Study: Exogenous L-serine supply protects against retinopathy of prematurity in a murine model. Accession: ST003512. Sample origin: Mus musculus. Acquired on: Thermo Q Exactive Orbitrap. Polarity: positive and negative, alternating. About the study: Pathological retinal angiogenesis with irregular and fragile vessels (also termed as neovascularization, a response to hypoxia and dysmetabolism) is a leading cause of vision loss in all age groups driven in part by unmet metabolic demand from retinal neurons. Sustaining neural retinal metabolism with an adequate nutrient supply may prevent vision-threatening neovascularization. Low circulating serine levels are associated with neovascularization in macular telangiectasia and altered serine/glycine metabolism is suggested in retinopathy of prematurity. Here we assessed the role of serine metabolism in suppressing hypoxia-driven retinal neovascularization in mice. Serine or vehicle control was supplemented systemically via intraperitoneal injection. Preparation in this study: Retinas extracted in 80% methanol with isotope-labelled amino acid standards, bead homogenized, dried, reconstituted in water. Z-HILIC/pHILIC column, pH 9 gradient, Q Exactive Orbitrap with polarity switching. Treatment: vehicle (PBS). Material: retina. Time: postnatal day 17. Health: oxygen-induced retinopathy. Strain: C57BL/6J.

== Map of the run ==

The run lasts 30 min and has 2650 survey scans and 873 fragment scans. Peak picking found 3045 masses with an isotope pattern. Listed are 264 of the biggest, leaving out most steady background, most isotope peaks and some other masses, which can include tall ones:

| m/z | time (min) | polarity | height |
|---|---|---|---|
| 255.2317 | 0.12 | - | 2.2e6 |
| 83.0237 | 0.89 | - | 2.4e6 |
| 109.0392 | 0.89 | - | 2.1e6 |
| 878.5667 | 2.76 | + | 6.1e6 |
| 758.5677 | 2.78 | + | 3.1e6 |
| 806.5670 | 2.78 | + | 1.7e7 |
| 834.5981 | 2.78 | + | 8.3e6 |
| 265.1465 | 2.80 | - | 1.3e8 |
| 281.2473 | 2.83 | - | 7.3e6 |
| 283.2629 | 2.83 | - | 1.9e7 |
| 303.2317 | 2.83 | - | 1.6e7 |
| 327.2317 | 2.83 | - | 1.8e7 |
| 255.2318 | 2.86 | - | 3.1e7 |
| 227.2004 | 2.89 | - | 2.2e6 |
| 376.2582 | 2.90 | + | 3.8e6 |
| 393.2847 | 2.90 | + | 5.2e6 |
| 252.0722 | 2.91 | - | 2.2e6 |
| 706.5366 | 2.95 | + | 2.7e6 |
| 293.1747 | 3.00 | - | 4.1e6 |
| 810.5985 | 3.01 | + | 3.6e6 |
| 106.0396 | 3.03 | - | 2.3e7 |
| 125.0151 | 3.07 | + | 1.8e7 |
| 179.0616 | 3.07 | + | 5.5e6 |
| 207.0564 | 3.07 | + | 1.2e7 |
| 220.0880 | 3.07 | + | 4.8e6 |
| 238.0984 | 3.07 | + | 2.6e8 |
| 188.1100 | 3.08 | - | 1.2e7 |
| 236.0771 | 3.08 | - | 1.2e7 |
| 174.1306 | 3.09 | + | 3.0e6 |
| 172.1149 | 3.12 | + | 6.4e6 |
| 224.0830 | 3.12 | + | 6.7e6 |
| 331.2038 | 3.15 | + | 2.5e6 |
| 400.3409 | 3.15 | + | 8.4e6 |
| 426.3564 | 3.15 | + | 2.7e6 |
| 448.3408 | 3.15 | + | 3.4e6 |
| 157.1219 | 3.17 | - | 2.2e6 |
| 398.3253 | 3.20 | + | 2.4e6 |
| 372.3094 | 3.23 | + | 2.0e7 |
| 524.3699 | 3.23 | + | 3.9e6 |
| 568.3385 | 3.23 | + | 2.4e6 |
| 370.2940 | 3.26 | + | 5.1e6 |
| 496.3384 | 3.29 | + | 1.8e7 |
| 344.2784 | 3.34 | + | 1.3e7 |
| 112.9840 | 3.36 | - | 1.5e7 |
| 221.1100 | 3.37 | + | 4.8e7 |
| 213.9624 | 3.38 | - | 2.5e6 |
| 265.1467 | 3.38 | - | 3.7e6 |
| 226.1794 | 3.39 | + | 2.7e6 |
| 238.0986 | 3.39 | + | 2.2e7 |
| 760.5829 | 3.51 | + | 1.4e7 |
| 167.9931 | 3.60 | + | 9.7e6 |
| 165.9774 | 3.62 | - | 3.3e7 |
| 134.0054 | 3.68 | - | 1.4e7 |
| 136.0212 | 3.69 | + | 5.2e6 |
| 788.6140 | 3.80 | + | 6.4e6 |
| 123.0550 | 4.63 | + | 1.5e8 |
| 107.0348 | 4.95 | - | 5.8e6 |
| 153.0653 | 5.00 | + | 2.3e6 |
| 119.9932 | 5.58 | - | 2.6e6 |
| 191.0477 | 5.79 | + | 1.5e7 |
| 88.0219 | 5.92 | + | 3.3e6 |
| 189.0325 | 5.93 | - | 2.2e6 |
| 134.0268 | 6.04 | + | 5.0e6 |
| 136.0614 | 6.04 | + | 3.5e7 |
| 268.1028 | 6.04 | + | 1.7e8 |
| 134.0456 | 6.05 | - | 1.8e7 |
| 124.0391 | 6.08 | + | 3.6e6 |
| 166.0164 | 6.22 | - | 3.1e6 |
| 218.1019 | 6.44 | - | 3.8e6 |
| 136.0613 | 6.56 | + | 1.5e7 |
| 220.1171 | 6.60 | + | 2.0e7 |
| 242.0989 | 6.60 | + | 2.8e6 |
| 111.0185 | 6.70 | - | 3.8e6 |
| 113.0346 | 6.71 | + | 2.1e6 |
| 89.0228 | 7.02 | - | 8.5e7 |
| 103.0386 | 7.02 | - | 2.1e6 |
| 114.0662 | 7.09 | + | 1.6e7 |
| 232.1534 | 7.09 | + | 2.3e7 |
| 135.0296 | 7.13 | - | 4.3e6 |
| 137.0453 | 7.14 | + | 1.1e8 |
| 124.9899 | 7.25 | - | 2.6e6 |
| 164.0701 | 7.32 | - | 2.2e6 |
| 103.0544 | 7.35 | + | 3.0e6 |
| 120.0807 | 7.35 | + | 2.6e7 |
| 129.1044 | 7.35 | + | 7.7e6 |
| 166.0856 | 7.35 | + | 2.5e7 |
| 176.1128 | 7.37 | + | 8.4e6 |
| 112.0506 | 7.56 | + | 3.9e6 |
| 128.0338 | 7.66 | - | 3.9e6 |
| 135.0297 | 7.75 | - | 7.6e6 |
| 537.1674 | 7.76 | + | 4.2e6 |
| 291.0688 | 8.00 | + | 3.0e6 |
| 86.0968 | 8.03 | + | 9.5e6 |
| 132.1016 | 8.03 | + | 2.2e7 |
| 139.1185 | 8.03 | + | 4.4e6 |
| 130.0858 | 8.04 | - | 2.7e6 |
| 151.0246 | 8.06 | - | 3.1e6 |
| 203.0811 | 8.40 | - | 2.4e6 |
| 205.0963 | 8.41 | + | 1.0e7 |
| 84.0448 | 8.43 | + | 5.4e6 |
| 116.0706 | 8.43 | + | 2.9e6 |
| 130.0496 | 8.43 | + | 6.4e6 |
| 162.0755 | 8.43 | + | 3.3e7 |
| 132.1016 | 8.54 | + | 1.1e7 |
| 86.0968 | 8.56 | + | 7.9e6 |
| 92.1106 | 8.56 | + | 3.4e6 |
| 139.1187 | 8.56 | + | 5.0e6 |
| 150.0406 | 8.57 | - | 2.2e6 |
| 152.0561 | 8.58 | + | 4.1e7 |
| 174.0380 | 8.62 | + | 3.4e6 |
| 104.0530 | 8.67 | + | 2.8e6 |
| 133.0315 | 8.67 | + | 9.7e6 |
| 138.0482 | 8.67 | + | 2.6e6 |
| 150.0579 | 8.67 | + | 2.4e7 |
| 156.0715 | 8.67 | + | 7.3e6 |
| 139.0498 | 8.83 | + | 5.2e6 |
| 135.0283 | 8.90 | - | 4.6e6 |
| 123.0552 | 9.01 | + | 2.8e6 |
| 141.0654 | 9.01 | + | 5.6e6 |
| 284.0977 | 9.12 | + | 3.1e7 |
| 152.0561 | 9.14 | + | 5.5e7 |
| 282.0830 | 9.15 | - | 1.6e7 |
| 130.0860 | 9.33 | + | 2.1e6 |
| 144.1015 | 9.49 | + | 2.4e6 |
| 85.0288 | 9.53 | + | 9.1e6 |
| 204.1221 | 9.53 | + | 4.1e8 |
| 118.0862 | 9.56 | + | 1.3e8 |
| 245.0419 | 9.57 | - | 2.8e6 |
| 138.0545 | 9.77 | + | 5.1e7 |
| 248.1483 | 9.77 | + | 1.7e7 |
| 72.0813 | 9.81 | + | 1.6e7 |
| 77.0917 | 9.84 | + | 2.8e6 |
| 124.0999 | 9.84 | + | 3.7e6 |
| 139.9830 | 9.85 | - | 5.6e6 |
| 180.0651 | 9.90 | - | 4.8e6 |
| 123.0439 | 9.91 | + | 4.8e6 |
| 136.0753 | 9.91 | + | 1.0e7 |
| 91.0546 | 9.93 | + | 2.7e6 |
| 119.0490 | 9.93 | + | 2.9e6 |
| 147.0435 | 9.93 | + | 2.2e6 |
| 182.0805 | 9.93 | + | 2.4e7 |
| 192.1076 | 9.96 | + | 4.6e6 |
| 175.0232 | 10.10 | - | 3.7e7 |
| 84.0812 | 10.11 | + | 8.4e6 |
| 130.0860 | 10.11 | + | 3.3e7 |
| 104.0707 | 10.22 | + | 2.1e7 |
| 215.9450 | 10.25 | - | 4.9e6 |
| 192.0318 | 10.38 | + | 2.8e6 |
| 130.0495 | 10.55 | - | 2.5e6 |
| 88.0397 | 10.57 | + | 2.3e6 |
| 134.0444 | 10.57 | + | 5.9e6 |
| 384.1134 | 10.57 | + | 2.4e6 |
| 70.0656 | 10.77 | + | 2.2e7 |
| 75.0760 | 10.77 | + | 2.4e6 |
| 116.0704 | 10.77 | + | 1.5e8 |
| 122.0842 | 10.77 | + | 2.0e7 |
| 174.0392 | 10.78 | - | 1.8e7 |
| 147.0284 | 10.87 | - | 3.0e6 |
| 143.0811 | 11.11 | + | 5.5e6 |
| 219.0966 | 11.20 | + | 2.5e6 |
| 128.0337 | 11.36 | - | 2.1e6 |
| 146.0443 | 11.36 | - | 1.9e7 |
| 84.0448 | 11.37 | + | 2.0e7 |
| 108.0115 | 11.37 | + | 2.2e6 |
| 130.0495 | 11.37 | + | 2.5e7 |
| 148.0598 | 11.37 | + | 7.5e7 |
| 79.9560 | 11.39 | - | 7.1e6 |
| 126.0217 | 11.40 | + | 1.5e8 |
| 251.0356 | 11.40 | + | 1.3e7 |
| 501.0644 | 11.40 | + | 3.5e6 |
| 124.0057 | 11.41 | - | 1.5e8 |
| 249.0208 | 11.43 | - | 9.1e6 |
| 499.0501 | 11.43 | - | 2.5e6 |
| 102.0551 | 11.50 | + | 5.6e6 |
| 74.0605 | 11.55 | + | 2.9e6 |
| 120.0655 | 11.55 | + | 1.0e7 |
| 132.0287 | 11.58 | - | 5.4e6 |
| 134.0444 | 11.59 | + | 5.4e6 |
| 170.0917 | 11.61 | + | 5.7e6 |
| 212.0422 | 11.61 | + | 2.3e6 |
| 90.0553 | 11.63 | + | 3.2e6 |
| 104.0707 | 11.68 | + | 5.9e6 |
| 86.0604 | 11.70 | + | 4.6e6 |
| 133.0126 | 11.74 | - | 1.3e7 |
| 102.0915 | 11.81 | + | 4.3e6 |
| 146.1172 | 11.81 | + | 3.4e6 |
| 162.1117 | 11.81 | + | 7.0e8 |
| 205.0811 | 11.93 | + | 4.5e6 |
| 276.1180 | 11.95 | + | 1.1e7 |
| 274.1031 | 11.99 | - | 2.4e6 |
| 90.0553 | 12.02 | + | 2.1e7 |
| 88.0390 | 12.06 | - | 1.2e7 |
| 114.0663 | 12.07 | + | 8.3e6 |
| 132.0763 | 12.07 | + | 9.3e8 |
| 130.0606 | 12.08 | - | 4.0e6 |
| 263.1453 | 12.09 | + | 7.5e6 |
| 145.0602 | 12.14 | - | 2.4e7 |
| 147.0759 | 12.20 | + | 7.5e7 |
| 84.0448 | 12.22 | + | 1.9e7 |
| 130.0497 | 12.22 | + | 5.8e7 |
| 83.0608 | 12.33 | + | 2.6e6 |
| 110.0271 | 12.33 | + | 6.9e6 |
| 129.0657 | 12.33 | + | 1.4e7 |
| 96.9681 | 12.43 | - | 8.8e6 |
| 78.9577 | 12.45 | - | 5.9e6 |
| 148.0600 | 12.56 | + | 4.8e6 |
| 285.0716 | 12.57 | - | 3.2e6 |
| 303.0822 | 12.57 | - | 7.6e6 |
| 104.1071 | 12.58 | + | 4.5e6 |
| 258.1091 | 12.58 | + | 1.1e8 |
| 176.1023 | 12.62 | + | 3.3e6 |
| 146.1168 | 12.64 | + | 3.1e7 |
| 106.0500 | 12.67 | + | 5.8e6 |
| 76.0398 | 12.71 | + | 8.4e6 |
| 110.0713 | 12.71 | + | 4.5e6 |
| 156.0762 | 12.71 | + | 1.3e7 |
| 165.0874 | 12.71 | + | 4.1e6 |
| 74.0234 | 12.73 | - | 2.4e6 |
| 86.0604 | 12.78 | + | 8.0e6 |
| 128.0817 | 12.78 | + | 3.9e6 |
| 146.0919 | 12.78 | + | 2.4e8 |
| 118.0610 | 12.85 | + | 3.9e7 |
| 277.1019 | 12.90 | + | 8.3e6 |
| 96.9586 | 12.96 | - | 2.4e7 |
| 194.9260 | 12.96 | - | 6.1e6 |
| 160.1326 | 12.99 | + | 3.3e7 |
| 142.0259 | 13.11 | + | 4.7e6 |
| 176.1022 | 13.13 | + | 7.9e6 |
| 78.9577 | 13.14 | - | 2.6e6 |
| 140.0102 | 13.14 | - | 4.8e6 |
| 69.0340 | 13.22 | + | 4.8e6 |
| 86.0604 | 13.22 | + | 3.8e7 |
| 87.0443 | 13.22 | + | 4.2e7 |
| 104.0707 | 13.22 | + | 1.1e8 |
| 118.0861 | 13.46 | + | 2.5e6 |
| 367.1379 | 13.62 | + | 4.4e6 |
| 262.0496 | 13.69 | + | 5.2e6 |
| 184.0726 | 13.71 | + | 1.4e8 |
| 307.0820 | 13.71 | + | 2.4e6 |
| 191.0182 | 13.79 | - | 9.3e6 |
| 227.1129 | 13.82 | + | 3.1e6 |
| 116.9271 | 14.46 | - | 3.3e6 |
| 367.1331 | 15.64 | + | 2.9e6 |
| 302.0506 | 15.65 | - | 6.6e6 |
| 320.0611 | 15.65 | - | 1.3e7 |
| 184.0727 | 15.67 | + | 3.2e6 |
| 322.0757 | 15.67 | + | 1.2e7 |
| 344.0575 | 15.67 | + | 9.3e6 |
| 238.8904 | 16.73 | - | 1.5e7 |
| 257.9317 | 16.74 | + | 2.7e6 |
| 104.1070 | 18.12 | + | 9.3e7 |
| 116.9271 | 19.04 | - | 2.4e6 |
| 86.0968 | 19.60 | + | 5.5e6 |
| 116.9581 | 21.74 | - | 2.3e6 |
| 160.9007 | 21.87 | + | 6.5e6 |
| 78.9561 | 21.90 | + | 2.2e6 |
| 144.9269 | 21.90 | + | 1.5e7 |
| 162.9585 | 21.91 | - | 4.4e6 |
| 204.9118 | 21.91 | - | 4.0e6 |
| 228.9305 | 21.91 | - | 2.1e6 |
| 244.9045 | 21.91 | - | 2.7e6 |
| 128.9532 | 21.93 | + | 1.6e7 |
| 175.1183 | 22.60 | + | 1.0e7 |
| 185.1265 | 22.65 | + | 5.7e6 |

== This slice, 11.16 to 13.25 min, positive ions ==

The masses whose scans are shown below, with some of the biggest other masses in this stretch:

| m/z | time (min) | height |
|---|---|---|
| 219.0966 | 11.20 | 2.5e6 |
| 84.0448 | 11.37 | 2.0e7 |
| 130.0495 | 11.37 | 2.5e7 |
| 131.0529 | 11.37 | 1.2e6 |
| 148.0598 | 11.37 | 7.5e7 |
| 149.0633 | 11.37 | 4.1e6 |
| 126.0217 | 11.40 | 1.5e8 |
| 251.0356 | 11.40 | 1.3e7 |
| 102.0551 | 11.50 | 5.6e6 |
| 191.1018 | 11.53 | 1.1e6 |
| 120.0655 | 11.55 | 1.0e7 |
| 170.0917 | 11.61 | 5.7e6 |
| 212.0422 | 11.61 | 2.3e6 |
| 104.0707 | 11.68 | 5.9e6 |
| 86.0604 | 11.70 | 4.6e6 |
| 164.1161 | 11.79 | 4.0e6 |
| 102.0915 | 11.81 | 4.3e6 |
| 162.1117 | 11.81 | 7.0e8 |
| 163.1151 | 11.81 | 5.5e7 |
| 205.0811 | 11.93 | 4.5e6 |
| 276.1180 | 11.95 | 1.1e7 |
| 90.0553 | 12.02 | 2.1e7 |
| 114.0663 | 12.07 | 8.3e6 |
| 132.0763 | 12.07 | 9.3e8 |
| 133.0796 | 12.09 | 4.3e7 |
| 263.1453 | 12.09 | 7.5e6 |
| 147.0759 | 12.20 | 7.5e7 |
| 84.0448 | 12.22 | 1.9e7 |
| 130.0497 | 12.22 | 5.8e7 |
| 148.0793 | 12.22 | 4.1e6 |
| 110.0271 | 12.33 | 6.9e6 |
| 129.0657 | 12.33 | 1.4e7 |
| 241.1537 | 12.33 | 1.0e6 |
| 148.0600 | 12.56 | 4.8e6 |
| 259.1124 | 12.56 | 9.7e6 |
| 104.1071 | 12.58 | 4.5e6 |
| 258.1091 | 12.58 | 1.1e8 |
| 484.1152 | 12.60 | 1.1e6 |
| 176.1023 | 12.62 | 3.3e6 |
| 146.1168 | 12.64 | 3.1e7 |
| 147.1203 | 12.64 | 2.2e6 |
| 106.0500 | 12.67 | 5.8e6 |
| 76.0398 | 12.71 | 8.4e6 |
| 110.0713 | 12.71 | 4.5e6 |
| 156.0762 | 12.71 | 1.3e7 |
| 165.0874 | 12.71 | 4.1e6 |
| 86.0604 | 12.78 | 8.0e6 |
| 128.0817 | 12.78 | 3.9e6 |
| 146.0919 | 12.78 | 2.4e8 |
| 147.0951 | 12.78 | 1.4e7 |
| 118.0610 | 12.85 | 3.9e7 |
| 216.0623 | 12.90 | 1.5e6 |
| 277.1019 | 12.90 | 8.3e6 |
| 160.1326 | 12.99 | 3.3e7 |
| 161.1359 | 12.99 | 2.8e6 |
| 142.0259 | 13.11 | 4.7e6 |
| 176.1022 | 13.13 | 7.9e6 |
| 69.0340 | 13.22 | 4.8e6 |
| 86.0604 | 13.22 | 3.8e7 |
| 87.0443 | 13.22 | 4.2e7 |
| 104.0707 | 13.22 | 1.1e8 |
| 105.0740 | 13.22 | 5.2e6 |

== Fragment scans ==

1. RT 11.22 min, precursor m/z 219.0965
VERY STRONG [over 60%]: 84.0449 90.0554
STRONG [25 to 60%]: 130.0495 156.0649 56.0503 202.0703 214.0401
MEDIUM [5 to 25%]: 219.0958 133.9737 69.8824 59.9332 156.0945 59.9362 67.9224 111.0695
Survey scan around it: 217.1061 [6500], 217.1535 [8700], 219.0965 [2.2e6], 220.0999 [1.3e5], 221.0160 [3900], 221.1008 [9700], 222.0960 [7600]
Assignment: Tentatively CC(NC(=O)CCC(N)C(=O)O)C(=O)O (C8H14N2O5, [M+H]+). Class: Carboxylic acids and derivatives.
Fragment ions: 56.0503 = C3H6N+ | 84.0449 = C4H6NO+ | 90.0554 = C3H8NO2+ | 130.0495 = C5H8NO3+ (C3H7NO2 lost) | 156.0649 = C7H10NO3+ (CH5NO2 lost) | 202.0703 = C8H12NO5+ (NH3 lost) | 219.0958 = precursor
Candidates for C8H14N2O5 [M+H]+, with the chance of each: CC(NC(=O)CCC(N)C(=O)O)C(=O)O 65% | not listed 35%

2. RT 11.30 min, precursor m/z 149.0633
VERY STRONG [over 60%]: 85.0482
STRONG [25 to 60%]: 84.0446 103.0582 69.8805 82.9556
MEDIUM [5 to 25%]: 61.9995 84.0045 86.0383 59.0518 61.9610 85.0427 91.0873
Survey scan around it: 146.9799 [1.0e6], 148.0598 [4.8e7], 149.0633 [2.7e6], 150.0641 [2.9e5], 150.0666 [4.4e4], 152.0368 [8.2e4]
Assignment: Composition C5H10NO4+; not identified further. The selected precursor is its M+1 isotope peak.

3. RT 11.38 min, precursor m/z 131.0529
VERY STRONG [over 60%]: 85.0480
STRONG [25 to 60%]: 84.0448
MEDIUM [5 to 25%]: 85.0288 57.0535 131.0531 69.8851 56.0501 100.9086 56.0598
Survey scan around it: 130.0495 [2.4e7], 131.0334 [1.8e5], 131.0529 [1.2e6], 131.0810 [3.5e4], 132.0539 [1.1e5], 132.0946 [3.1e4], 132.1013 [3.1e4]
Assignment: Composition C5H8NO3+; not identified further. The selected precursor is its M+1 isotope peak.

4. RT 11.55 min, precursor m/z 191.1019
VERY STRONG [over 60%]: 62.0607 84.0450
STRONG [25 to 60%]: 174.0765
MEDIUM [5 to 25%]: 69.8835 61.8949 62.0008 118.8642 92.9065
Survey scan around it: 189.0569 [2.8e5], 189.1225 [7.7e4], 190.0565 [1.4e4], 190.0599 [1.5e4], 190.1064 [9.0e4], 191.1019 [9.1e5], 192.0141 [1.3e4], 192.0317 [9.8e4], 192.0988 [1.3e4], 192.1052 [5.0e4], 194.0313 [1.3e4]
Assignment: Likely formula C7H14N2O4 ([M+H]+, ion C7H15N2O4+). Class: Carboxylic acids and derivatives.
Fragment ions: 62.0607 = C2H8NO+ | 84.0450 = C4H6NO+ | 174.0765 = C7H12NO4+ (NH3 lost)
Candidates for C7H14N2O4 [M+H]+, with the chance of each: n5-(2-hydroxyethyl)-l-glutamine, NC(CCC(=O)NCCO)C(=O)O 12% | 2-amino-5-(2-aminoethoxy)-5-oxopentanoic acid, NCCOC(=O)CCC(N)C(=O)O 11% | not listed 77%

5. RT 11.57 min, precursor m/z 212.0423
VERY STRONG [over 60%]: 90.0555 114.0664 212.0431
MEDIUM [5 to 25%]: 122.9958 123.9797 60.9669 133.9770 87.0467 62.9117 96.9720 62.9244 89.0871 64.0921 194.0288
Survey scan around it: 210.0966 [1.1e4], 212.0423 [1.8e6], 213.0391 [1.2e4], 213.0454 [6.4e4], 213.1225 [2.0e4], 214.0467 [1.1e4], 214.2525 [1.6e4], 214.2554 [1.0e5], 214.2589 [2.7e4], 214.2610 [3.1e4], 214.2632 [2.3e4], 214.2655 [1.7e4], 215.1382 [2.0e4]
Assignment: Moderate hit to Phosphocreatine, CN(CC(=O)O)C(=N)NP(=O)(O)O; C4H10N3O5P as [M+H]+. The formula is firmer than the structure. Class: Organic acids and derivatives / Carboxylic acids and derivatives.
Fragment ions: 90.0555 = C3H8NO2+ | 114.0664 = C4H8N3O+ (H3PO4 lost) | 123.9797 = CH3NO4P+ (C3H8N2O lost) | 212.0431 = precursor

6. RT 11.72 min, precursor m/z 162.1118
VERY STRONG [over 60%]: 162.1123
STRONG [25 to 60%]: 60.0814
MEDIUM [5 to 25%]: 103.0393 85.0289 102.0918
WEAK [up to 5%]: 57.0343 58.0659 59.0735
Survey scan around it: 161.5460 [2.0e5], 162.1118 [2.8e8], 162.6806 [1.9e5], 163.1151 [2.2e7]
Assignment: Composition C7H16NO3+; not identified further. Class: Organonitrogen compounds.
Fragment ions: 57.0343 = C3H5O+ | 58.0659 = C3H8N+ | 60.0814 = C3H10N+ | 85.0289 = C4H5O2+ | 102.0918 = C5H12NO+ (C2H4O2 lost) | 103.0393 = C4H7O3+ (C3H9N lost) | 162.1123 = precursor

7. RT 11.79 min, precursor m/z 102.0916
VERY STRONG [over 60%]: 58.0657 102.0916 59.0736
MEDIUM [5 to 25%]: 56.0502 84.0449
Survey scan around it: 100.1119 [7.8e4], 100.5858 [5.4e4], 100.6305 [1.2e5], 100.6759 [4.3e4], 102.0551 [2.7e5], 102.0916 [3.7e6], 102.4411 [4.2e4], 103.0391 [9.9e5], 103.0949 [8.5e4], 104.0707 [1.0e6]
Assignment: Comes out with scan 6, which has this ion among its fragments, so it may be a piece broken off in the ion source. From this scan alone: Composition C5H12NO+; not identified further. Class: Organonitrogen compounds.
Fragment ions: 56.0502 = C3H6N+ (C2H6O lost) | 58.0657 = C3H8N+ (C2H4O lost) | 102.0916 = precursor

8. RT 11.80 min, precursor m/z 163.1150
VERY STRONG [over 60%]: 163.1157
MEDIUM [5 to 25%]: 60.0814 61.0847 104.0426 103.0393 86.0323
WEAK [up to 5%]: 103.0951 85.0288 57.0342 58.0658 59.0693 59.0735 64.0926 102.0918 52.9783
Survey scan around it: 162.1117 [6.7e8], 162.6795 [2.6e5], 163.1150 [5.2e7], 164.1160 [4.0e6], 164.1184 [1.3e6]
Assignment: Composition C7H16NO3+; not identified further. Class: Organonitrogen compounds. The selected precursor is its M+1 isotope peak.

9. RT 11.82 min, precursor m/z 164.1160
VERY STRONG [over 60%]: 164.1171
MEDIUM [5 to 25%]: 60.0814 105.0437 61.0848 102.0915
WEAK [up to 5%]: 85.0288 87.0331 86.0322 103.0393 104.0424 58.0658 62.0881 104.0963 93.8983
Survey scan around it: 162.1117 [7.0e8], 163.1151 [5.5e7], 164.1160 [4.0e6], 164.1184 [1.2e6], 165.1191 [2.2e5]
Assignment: Mass differences fit C3H9N to 105.0437. Formula: undetermined. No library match.

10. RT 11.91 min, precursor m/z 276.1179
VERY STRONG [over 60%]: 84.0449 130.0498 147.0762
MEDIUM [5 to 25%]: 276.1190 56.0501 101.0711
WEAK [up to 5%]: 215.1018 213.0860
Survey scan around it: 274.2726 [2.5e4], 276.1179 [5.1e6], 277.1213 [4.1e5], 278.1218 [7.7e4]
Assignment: Composition C10H18N3O6+; not identified further. Class: Carboxylic acids and derivatives.
Fragment ions: 56.0501 = C3H6N+ | 84.0449 = C4H6NO+ | 101.0711 = C4H9N2O+ | 130.0498 = C5H8NO3+ | 147.0762 = C5H11N2O3+ | 276.1190 = precursor

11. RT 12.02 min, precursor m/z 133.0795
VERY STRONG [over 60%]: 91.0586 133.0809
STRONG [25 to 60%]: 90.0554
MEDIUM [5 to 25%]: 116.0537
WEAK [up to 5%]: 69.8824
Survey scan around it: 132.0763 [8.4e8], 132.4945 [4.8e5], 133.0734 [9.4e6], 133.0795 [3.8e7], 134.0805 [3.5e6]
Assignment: Composition C4H10N3O2+; not identified further. The selected precursor is its M+1 isotope peak.

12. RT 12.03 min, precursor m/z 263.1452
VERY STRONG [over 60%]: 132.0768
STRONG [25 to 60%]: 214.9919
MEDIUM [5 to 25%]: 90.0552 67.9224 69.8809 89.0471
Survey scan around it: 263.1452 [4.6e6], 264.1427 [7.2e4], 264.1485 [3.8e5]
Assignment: [2M+H]+ of C4H9N3O2, probably Creatine, CN(CC(=O)O)C(=N)N. Class: Carboxylic acids and derivatives. This ion alone may not settle the call.
Fragment ions: 90.0552 = C3H8NO2+ | 132.0768 = C4H10N3O2+

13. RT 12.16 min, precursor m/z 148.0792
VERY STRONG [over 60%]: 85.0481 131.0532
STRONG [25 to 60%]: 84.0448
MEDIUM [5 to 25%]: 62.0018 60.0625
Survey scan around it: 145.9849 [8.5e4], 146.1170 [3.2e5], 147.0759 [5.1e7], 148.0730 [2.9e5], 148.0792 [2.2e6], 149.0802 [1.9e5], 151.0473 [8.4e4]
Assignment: Composition C5H11N2O3+; not identified further. The selected precursor is its M+1 isotope peak.

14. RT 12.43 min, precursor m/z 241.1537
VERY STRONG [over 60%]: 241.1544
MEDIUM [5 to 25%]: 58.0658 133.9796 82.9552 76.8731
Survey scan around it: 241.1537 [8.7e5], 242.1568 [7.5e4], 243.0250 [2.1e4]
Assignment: Best ion formula, uncertain: C12H21N2O3+.
Fragment ions: 58.0658 = C3H8N+ | 241.1544 = precursor

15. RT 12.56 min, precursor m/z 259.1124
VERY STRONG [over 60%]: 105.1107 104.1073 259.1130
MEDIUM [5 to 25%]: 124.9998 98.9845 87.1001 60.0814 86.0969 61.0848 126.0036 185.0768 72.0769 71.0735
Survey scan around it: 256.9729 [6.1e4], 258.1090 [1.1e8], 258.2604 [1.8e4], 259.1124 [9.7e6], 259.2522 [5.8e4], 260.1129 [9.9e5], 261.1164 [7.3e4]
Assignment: Composition C8H21NO6P+; not identified further. Class: Glycerophospholipids. The selected precursor is its M+1 isotope peak.

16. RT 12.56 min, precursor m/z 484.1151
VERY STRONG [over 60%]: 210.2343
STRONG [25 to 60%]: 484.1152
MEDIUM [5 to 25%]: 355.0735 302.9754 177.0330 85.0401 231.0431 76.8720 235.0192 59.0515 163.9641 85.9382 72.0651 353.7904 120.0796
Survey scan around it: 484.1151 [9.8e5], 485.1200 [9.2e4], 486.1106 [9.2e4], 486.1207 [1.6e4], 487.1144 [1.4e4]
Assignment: Mass differences fit C5H7NO3 to 355.0735. Formula: undetermined. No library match.

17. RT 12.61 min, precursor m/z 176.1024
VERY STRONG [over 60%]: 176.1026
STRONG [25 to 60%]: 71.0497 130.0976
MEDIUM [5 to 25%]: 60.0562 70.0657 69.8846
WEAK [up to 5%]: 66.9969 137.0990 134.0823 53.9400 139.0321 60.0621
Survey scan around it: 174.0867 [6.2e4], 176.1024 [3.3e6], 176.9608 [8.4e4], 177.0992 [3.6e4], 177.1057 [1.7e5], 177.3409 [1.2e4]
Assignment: Tentatively 5-Guanidino-2-hydroxypentanoic acid, N=C(N)NCCCC(O)C(=O)O (C6H13N3O3, [M+H]+).
Fragment ions: 70.0657 = C4H8N+ | 71.0497 = C4H7O+ | 130.0976 = C5H12N3O+ (CH2O2 lost) | 176.1026 = precursor
Candidates for C6H13N3O3 [M+H]+, with the chance of each: 5-Guanidino-2-hydroxypentanoic acid, N=C(N)NCCCC(O)C(=O)O 61% | not listed 39%

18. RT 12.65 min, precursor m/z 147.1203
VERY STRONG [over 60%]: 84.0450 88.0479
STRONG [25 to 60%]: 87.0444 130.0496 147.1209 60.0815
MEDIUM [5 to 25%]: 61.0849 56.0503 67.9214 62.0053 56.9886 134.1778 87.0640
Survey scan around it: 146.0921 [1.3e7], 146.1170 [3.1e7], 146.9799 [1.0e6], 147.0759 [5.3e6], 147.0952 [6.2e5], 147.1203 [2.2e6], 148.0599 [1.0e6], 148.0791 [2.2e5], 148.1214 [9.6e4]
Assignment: Mass differences fit C3H9N to 88.0479. Formula: undetermined. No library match. The spectrum may be mixed.

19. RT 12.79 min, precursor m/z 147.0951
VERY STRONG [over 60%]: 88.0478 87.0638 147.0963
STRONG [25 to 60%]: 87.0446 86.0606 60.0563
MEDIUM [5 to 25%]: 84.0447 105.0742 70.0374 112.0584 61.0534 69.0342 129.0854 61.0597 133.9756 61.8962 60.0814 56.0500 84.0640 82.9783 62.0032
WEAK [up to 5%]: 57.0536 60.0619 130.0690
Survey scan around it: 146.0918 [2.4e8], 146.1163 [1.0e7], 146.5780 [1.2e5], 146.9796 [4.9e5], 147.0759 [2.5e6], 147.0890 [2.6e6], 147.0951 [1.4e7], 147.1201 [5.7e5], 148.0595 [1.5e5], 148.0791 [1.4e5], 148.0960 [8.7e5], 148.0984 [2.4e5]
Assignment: Mass differences fit H2O + NH3 to 112.0584. Formula: undetermined. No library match.

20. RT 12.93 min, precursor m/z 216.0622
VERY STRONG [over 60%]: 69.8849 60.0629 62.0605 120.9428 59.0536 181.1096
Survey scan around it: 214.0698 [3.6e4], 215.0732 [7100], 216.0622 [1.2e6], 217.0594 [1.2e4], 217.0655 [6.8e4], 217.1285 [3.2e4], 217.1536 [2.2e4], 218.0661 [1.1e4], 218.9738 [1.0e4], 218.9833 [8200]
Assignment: Best ion formula, uncertain: C5H15NO6P+. A better scan would help confirm this. Some main peaks are unassigned, so the spectrum may be mixed.

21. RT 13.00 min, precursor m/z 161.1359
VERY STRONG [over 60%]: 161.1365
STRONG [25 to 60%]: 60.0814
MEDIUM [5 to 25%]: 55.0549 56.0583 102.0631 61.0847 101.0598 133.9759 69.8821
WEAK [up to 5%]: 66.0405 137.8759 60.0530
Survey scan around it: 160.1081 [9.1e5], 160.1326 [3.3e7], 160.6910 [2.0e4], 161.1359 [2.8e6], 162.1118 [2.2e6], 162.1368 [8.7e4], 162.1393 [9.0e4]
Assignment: Composition C8H18NO2+; not identified further. The selected precursor is its M+1 isotope peak.

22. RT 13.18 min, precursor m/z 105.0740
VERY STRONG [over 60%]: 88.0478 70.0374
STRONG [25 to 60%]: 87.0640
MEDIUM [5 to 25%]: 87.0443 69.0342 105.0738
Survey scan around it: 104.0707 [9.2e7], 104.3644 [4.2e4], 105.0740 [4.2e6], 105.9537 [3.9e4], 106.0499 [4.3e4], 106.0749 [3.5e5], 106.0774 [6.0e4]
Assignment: Mass differences fit NH3 to 88.0478, H2O to 87.0640, H2O + NH3 to 70.0374. Formula: undetermined. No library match.

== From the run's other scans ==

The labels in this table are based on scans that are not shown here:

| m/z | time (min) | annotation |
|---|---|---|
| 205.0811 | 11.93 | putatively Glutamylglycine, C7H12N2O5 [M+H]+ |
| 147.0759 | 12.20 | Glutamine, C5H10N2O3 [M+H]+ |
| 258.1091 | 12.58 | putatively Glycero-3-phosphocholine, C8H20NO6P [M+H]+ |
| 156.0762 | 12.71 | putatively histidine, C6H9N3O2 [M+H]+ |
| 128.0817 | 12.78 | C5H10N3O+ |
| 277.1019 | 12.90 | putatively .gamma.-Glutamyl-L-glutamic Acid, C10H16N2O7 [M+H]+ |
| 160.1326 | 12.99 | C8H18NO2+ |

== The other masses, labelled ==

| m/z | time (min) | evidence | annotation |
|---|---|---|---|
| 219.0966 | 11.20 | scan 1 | tentatively CC(NC(=O)CCC(N)C(=O)O)C(=O)O, C8H14N2O5 [M+H]+ |
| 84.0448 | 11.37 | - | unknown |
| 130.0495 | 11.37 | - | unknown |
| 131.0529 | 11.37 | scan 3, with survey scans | probably an isotope peak of 130.0495 |
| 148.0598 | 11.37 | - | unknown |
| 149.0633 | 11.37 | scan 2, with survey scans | probably an isotope peak of 148.0598 |
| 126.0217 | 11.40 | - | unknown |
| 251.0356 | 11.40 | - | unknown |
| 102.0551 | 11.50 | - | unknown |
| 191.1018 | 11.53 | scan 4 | probably C7H14N2O4 [M+H]+ |
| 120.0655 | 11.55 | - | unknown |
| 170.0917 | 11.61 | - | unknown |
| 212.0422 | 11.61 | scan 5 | tentatively Phosphocreatine or an isomer, C4H10N3O5P [M+H]+ |
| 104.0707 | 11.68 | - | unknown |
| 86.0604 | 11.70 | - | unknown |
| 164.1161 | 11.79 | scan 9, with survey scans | probably an isotope peak of 162.1117 |
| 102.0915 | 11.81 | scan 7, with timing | C5H12NO+, probably an in-source fragment of the molecule that gives 162.1117 (C7H16NO3+) |
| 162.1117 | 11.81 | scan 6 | C7H16NO3+ |
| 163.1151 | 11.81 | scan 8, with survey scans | probably an isotope peak of 162.1117 |
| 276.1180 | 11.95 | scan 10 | C10H18N3O6+ |
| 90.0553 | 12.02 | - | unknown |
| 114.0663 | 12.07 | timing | probably [M+H-H2O]+ of the molecule that gives 263.1453 (likely Creatine) |
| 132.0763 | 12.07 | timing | probably [M+H]+ of the molecule that gives 263.1453 (likely Creatine) |
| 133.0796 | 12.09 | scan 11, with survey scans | probably an isotope peak of 132.0763 |
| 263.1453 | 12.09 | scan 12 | likely Creatine, C4H9N3O2 [2M+H]+ |
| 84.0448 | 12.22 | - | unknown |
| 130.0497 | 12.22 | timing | probably [M+H-NH3]+ of the molecule that gives 147.0759 (Glutamine) |
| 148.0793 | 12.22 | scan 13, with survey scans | probably an isotope peak of 147.0759 |
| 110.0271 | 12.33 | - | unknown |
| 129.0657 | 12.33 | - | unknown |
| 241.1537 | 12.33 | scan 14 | tentatively C12H21N2O3+ |
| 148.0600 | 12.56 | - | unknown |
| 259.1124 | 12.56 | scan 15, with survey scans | probably an isotope peak of 258.1091 |
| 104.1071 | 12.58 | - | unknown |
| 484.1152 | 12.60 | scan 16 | unknown |
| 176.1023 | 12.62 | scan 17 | tentatively 5-Guanidino-2-hydroxypentanoic acid, C6H13N3O3 [M+H]+ |
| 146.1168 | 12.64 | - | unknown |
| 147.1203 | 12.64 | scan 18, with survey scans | probably an isotope peak of 146.1168 |
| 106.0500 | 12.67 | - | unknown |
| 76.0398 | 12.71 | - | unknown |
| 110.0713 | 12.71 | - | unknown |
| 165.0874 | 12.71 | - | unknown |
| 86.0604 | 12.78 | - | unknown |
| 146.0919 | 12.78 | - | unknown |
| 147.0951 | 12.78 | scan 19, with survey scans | probably an isotope peak of 146.0919 |
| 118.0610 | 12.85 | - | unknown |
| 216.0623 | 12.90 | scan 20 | tentatively C5H15NO6P+ (the spectrum may be mixed) |
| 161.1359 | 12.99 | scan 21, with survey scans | probably an isotope peak of 160.1326 |
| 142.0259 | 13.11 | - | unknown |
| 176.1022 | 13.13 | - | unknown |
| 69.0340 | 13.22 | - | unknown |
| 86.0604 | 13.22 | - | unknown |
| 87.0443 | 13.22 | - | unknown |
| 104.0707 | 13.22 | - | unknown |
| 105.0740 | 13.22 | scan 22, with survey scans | probably an isotope peak of 104.0707 |

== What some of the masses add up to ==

- At 12.09 min, 3 masses probably come from one molecule, likely Creatine (C4H9N3O2): 263.1453 [2M+H]+, 132.0763 [M+H]+ and 114.0663 [M+H-H2O]+.
- At 12.20 min, 2 masses probably come from one molecule, Glutamine (C5H10N2O3): 147.0759 [M+H]+ and 130.0497 [M+H-NH3]+.